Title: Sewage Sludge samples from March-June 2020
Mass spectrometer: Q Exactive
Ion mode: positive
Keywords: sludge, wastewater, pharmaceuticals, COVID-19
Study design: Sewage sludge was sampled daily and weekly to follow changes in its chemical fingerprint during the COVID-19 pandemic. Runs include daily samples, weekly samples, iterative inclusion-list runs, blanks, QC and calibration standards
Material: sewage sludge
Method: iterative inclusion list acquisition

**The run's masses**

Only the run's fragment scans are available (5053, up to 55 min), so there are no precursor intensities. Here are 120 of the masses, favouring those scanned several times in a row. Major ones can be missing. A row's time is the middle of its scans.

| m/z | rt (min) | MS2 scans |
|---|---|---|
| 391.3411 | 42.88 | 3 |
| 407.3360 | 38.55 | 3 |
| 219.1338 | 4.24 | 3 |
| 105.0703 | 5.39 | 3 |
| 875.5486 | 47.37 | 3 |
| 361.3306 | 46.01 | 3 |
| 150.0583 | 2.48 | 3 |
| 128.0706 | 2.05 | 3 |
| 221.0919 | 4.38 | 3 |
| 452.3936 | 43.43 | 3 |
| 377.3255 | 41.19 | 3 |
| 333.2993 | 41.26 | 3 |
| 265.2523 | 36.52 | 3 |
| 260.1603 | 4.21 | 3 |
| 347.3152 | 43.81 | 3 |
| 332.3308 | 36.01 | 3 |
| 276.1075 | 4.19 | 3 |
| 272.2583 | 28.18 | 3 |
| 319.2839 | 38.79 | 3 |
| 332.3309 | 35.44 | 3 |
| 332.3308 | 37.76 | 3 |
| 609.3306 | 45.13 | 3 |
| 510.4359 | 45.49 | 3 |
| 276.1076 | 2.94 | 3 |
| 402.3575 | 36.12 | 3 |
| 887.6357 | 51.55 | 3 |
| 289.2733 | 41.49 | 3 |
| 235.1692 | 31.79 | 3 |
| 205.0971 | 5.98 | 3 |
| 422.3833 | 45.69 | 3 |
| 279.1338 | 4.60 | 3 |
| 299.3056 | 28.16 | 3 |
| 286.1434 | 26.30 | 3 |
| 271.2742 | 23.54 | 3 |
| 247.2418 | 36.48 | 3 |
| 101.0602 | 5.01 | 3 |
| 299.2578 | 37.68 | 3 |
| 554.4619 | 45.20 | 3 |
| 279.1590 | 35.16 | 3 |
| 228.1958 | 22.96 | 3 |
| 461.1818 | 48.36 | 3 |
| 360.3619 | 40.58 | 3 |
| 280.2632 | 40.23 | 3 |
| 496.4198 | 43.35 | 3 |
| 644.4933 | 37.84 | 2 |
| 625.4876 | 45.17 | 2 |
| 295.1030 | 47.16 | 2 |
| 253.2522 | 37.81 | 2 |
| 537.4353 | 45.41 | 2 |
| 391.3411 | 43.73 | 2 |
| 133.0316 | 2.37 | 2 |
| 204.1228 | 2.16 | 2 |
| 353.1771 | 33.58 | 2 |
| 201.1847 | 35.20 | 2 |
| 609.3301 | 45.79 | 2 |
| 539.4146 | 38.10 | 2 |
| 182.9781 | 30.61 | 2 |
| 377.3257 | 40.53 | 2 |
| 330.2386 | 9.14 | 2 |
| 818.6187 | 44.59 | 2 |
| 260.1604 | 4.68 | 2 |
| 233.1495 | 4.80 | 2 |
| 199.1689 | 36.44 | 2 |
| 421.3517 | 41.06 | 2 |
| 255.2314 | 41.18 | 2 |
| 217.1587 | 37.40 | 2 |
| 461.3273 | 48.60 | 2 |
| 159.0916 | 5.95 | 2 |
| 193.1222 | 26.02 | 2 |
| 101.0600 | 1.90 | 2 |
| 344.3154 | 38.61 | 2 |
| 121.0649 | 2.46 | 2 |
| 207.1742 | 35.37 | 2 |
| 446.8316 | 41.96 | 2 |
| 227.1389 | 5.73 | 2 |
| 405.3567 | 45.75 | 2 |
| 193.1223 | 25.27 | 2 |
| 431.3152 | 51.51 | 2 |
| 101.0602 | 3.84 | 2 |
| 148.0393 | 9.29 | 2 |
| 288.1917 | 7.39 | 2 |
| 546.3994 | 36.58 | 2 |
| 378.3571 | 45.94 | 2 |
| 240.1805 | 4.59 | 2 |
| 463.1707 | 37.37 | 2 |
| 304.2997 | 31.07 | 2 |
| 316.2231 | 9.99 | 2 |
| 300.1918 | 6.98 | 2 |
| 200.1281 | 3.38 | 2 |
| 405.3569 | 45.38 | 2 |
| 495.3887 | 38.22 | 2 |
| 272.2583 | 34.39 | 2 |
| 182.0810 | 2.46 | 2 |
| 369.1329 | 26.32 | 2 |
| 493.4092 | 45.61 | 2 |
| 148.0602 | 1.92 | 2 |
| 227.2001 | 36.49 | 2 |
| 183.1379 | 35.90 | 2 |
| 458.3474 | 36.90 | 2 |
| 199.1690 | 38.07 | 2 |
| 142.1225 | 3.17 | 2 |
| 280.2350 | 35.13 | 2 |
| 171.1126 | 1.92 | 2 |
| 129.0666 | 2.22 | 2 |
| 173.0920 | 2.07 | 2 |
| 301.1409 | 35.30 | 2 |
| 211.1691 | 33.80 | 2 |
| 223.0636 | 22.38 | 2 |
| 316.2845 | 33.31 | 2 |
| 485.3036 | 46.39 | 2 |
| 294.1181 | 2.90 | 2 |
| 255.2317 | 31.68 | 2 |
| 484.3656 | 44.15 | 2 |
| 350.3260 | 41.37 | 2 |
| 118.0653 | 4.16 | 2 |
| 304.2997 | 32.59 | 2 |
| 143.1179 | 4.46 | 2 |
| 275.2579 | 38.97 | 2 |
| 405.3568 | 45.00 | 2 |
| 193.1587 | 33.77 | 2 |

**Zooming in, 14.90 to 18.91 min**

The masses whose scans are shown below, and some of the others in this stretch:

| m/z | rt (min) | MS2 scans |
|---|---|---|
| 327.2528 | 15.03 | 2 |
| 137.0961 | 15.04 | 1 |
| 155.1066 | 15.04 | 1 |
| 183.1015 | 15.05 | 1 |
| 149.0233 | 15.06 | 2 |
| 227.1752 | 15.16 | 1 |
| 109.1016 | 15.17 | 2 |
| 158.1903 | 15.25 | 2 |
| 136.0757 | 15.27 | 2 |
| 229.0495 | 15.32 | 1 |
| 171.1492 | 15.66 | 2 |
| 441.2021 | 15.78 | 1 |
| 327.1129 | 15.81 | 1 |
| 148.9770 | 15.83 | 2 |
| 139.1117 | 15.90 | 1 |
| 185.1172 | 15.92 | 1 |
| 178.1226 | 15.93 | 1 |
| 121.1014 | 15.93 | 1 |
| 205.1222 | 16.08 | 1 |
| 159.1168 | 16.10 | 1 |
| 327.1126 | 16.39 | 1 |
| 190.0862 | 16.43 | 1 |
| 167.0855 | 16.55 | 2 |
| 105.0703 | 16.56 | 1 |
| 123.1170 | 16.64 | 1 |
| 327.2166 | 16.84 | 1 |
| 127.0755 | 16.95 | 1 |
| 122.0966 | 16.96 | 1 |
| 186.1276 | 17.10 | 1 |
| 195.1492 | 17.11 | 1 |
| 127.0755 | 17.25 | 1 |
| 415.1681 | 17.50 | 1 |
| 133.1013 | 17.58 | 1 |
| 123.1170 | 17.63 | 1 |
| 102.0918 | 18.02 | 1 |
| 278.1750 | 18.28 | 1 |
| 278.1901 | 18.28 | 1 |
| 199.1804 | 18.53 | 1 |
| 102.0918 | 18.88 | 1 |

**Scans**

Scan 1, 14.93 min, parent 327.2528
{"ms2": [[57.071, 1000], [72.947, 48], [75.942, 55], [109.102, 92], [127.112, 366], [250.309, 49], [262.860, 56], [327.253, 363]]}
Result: Assigned product ions: 127.112 C8H15O+, 109.102 C8H13+, 57.071 C4H9+. Best ion formula, uncertain: C19H35O4+.

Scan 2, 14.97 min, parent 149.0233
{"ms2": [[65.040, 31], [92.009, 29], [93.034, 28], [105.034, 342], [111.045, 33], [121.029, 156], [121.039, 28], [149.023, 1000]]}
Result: Fragments: 121.029 C7H5O2+, 105.034 C7H5O+, 65.040 C5H5+. Ion formula C8H5O3+; adduct and structure open. (p = 1.00)

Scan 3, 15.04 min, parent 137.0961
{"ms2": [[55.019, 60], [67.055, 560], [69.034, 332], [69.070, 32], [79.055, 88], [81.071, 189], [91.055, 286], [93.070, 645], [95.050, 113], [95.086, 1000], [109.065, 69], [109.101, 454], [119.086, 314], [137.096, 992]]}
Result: Fragments: 95.086 C7H11+, 93.070 C7H9+. Ion formula C9H13O+; adduct and structure open. (p = 1.00)

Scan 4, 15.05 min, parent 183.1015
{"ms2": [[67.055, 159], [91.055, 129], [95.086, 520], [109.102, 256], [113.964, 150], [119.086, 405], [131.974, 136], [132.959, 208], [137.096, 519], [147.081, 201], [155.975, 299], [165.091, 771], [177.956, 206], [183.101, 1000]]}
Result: Neutral losses: H2O to 165.091, CH2O2 to 137.096, CH2O2 + H2O to 119.086, C2H2O3 to 109.102. Fragments: 165.091 C10H13O2+, 137.096 C9H13O+, 95.086 C7H11+. C10H15O3+; most likely C10H14O3 as [M+H]+. No structure assigned. (p = 0.78)

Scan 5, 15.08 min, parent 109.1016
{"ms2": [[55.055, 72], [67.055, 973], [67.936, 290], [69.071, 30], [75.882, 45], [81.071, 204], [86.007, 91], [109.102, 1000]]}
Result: Fragment formulas: 81.071 C6H9+, 67.055 C5H7+, 55.055 C4H7+. Ion formula C8H13+; adduct and structure open. (p = 1.00)

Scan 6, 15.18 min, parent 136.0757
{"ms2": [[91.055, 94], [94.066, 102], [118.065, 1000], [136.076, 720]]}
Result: Ion formula C8H10NO+; adduct and structure open. (p = 1.00)

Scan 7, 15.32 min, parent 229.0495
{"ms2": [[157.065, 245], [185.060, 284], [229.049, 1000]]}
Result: Fragment formulas: 185.060 C12H9O2+, 157.065 C11H9O+. Ion formula C13H9O4+; adduct and structure open. (p = 0.99).
Structure candidates for C13H8O4 [M+H]+, most likely first:
  Urolithin, O=c1oc2cc(O)ccc2c2ccc(O)cc12 (11%)
  not listed (89%)

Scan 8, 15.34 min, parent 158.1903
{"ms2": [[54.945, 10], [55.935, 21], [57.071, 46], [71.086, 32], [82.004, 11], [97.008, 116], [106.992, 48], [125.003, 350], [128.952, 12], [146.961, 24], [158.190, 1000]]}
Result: Best ion formula, uncertain: C10H24N+. The call may need more than this one scan.

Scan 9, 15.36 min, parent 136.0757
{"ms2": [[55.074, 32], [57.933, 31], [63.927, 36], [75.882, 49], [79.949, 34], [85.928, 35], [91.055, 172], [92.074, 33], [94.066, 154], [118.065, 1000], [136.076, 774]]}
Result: Peaks explained: 118.065 C8H8N+, 94.066 C6H8N+, 91.055 C7H7+. Ion formula C8H10NO+; adduct and structure open. (p = 1.00)

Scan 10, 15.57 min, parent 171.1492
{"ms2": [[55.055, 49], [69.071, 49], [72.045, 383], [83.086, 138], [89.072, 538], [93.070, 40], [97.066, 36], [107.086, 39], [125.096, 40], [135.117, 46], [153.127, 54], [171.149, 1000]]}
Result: Fragment formulas: 89.072 C3H9N2O+, 83.086 C6H11+, 72.045 C3H6NO+. C9H19N2O+; most likely C9H18N2O as [M+H]+. No structure assigned. (p = 0.91).
Structure candidates for C9H18N2O [M+H]+, most likely first:
  3-Cyclohexyl-1,1-dimethylurea, CN(C)C(=O)NC1CCCCC1 (49%)
  not listed (51%)

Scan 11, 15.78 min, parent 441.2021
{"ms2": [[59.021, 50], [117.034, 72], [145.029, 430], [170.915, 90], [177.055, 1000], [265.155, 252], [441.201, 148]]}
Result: Fragment formulas: 177.055 C10H9O3+, 145.029 C9H5O2+. [M+H]+ of C24H28N2O6: Diferuloyl putrescine, COc1cc(C=CC(=O)NCCCCNC(=O)C=Cc2ccc(O)c(OC)c2)ccc1O. (p = 0.93). Likely class: Cinnamic acids and derivatives.
Structure candidates for C24H28N2O6 [M+H]+, most likely first:
  Diferuloyl putrescine, COc1cc(C=CC(=O)NCCCCNC(=O)C=Cc2ccc(O)c(OC)c2)ccc1O (93%)
  not listed (7%)

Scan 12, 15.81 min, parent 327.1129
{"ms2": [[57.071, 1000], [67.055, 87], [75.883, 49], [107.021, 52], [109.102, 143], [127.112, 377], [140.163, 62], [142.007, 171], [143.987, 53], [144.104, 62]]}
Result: Fragments with one fitting formula: 127.112 C8H15O+, 109.102 C8H13+, 67.055 C5H7+.

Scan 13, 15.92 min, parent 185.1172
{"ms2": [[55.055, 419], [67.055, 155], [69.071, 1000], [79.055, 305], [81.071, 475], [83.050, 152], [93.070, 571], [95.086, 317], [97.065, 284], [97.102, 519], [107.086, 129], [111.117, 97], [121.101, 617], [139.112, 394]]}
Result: Neutral losses: CH2O2 to 139.112, CH2O2 + H2O to 121.101. Assigned product ions: 121.101 C9H13+, 69.071 C5H9+. C10H17O3+; most likely C10H16O3 as [M+H]+. No structure assigned. (p = 0.80).
Structure candidates, most likely first:
  Sebacic acid, O=C(O)CCCCCCCCC(=O)O as [M+H-H2O]+ (18%)
  oxacycloundecane-2,11-dione, O=C1CCCCCCCCC(=O)O1 as [M+H]+ (3%)
  not listed (79%)

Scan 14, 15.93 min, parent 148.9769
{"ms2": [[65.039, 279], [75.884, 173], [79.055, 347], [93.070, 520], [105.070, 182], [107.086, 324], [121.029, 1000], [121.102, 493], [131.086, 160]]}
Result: Not annotated.

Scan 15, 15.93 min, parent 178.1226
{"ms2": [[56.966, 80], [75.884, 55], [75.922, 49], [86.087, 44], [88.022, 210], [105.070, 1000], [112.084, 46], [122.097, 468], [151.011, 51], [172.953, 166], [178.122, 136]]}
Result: Peaks explained: 122.097 C8H12N+, 105.070 C8H9+. Tentatively N-Phenethylpropionamide, CCC(=O)NCCc1ccccc1 (C11H15NO, [M+H]+). (p = 0.55). Likely class: Benzene and substituted derivatives.
Structure candidates for C11H15NO [M+H]+, most likely first:
  N-Phenethylpropionamide, CCC(=O)NCCc1ccccc1 (55%)
  not listed (45%)

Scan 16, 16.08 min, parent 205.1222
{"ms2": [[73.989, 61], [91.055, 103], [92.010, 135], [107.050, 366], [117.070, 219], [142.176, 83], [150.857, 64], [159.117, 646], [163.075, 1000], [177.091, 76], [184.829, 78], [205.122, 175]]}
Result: Assigned ions: 177.091 C11H13O2+, 163.075 C10H11O2+, 159.117 C12H15+, 117.070 C9H9+, 107.050 C7H7O+, 91.055 C7H7+. [M+H-H2O]+ of C13H18O3: 2-Hydroxyibuprofen, CC(C(=O)O)c1ccc(CC(C)(C)O)cc1. (p = 0.91). Likely class: Phenylpropanoic acids.
Structure candidates for C13H18O3 [M+H-H2O]+, most likely first:
  2-Hydroxyibuprofen, CC(C(=O)O)c1ccc(CC(C)(C)O)cc1 (91%)
  1-Hydroxyibuprofen, CC(C(=O)O)c1ccc(C(O)C(C)C)cc1 (3%)
  not listed (6%)

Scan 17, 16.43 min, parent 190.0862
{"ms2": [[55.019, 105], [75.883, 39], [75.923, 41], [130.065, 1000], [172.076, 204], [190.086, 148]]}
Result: Peaks explained: 172.076 C11H10NO+, 130.065 C9H8N+, 55.019 C3H3O+. C11H12NO2+; most likely C11H11NO2 as [M+H]+. No structure assigned. (p = 0.98). Likely class: Indoles and derivatives.
Structure candidates for C11H11NO2 [M+H]+, most likely first:
  Indole-3-propionic acid, O=C(O)CCc1c[nH]c2ccccc12 (44%)
  not listed (56%)

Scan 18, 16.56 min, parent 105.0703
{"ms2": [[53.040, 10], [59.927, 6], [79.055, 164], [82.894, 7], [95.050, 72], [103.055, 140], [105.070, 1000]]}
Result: Fragment formulas: 79.055 C6H7+, 53.040 C4H5+. Ion formula C8H9+; adduct and structure open.

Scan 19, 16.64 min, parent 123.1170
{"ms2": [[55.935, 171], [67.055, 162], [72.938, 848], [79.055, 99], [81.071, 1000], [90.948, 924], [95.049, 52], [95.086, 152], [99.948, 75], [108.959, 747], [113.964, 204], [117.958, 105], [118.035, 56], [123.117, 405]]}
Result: Neutral losses: C2H4 to 95.086, C3H6 to 81.071, C4H8 to 67.055. Best ion formula, uncertain: C9H15+. The call may need more than this one scan.

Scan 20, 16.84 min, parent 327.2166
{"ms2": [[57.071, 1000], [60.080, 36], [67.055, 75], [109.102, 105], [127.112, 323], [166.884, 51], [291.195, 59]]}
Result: Peaks explained: 127.112 C8H15O+, 109.102 C8H13+, 57.071 C4H9+. Ion formula C18H31O5+; adduct and structure open. (p = 0.94)

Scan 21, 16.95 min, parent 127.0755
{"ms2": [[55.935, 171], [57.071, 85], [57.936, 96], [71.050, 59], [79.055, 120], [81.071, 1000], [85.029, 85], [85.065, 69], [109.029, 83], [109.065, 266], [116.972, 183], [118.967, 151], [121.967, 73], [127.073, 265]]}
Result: Peaks explained: 109.065 C7H9O+, 85.065 C5H9O+, 85.029 C4H5O2+, 81.071 C6H9+, 79.055 C6H7+, 57.071 C4H9+. C7H11O2+; most likely C7H10O2 as [M+H]+. No structure assigned. (p = 0.98).
Structure candidates for C7H10O2 [M+H]+, most likely first:
  1-Cyclohexene-1-carboxylic acid, O=C(O)C1=CCCCC1 (9%)
  2,4-dimethyl-2,3-dihydropyran-6-one, CC1=CC(=O)OC(C)C1 (4%)
  not listed (87%)

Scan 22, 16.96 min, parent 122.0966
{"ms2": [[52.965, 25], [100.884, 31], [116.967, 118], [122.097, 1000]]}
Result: Likely inorganic or metal-containing ion. A better scan would help confirm this. (p = 0.76)

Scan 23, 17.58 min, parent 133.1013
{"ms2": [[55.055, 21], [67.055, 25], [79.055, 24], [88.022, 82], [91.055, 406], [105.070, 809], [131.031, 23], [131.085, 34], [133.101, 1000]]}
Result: Assigned product ions: 105.070 C8H9+, 91.055 C7H7+. Ion formula C10H13+; adduct and structure open. (p = 1.00)

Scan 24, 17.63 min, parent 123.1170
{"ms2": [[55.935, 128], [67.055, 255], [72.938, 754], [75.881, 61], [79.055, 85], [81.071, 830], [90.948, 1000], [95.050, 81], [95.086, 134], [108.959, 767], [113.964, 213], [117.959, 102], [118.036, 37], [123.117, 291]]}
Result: Neutral losses: C2H4 to 95.086, C3H6 to 81.071, C4H8 to 67.055. Best ion formula, uncertain: C9H15+. Another ion of the same compound would help confirm this.

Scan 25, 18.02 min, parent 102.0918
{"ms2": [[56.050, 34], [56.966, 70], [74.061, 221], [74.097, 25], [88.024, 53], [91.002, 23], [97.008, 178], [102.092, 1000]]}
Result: Neutral losses: CO to 74.097, C2H4 to 74.061, C2H6O to 56.050. Fragment formulas: 74.097 C4H12N+, 74.061 C3H8NO+, 56.050 C3H6N+. Ion formula C5H12NO+; adduct and structure open.

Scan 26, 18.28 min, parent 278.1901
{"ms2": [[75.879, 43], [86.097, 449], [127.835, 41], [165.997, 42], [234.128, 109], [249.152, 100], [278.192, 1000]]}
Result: Peaks explained: 234.128 C17H16N+, 86.097 C5H12N+. Ion formula C20H24N+; adduct and structure open. (p = 0.99)

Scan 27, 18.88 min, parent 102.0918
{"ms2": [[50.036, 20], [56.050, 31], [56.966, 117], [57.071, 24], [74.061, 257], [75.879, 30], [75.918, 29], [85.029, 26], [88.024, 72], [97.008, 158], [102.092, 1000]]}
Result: Neutral losses: C2H4 to 74.061, C2H6O to 56.050. Ion formula C5H12NO+; adduct and structure open.

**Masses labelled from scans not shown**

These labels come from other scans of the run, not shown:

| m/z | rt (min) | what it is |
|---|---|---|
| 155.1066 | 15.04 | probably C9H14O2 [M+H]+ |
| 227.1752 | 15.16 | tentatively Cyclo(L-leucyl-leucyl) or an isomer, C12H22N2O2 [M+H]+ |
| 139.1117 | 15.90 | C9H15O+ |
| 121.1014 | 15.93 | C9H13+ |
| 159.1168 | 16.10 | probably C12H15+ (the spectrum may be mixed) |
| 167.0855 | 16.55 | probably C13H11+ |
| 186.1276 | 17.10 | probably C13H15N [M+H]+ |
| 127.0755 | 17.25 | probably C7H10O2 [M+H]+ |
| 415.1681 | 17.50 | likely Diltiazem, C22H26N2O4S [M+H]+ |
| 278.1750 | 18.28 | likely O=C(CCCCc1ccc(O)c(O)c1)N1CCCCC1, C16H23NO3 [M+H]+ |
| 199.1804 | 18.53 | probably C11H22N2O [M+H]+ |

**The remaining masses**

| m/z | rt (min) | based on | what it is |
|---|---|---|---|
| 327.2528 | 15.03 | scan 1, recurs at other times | tentatively C19H35O4+ (perhaps background, or a peak's tail) |
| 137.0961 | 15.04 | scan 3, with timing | probably [M+H-H2O]+ of the molecule that gives 155.1066 (C9H14O2) |
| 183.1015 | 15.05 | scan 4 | probably C10H14O3 [M+H]+ |
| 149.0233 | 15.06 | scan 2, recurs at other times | C8H5O3+ (perhaps background, or a peak's tail) |
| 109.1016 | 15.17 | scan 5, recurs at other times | C8H13+ (perhaps background, or a peak's tail) |
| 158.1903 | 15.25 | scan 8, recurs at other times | tentatively C10H24N+ (perhaps background, or a peak's tail) |
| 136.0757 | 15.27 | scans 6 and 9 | C8H10NO+ |
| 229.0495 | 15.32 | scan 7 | C13H9O4+ |
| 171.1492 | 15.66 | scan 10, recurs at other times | probably C9H18N2O [M+H]+ (perhaps background, or a peak's tail) |
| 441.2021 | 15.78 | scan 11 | Diferuloyl putrescine, C24H28N2O6 [M+H]+ |
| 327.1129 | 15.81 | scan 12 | unassigned |
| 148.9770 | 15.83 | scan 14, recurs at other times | unassigned (perhaps background, or a peak's tail) |
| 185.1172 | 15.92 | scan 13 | probably C10H16O3 [M+H]+ |
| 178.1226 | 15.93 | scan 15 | tentatively N-Phenethylpropionamide, C11H15NO [M+H]+ |
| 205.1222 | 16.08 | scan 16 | 2-Hydroxyibuprofen, C13H18O3 [M+H-H2O]+ |
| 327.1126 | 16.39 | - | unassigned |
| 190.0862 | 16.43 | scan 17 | probably C11H11NO2 [M+H]+ |
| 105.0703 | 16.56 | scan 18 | probably C8H9+ |
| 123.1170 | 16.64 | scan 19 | tentatively C9H15+ |
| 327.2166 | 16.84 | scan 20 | C18H31O5+ |
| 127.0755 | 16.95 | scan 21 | probably C7H10O2 [M+H]+ |
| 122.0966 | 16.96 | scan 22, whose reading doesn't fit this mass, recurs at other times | unassigned (perhaps background, or a peak's tail) |
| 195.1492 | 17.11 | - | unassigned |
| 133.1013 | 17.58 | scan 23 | C10H13+ |
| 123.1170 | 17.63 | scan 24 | tentatively C9H15+ |
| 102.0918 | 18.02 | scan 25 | probably C5H12NO+ |
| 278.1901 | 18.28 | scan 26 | C20H24N+ |
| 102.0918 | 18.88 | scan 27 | probably C5H12NO+ |

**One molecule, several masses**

- At 15.04 min, 2 masses probably come from one molecule, C9H14O2: 155.1066 [M+H]+ and 137.0961 [M+H-H2O]+.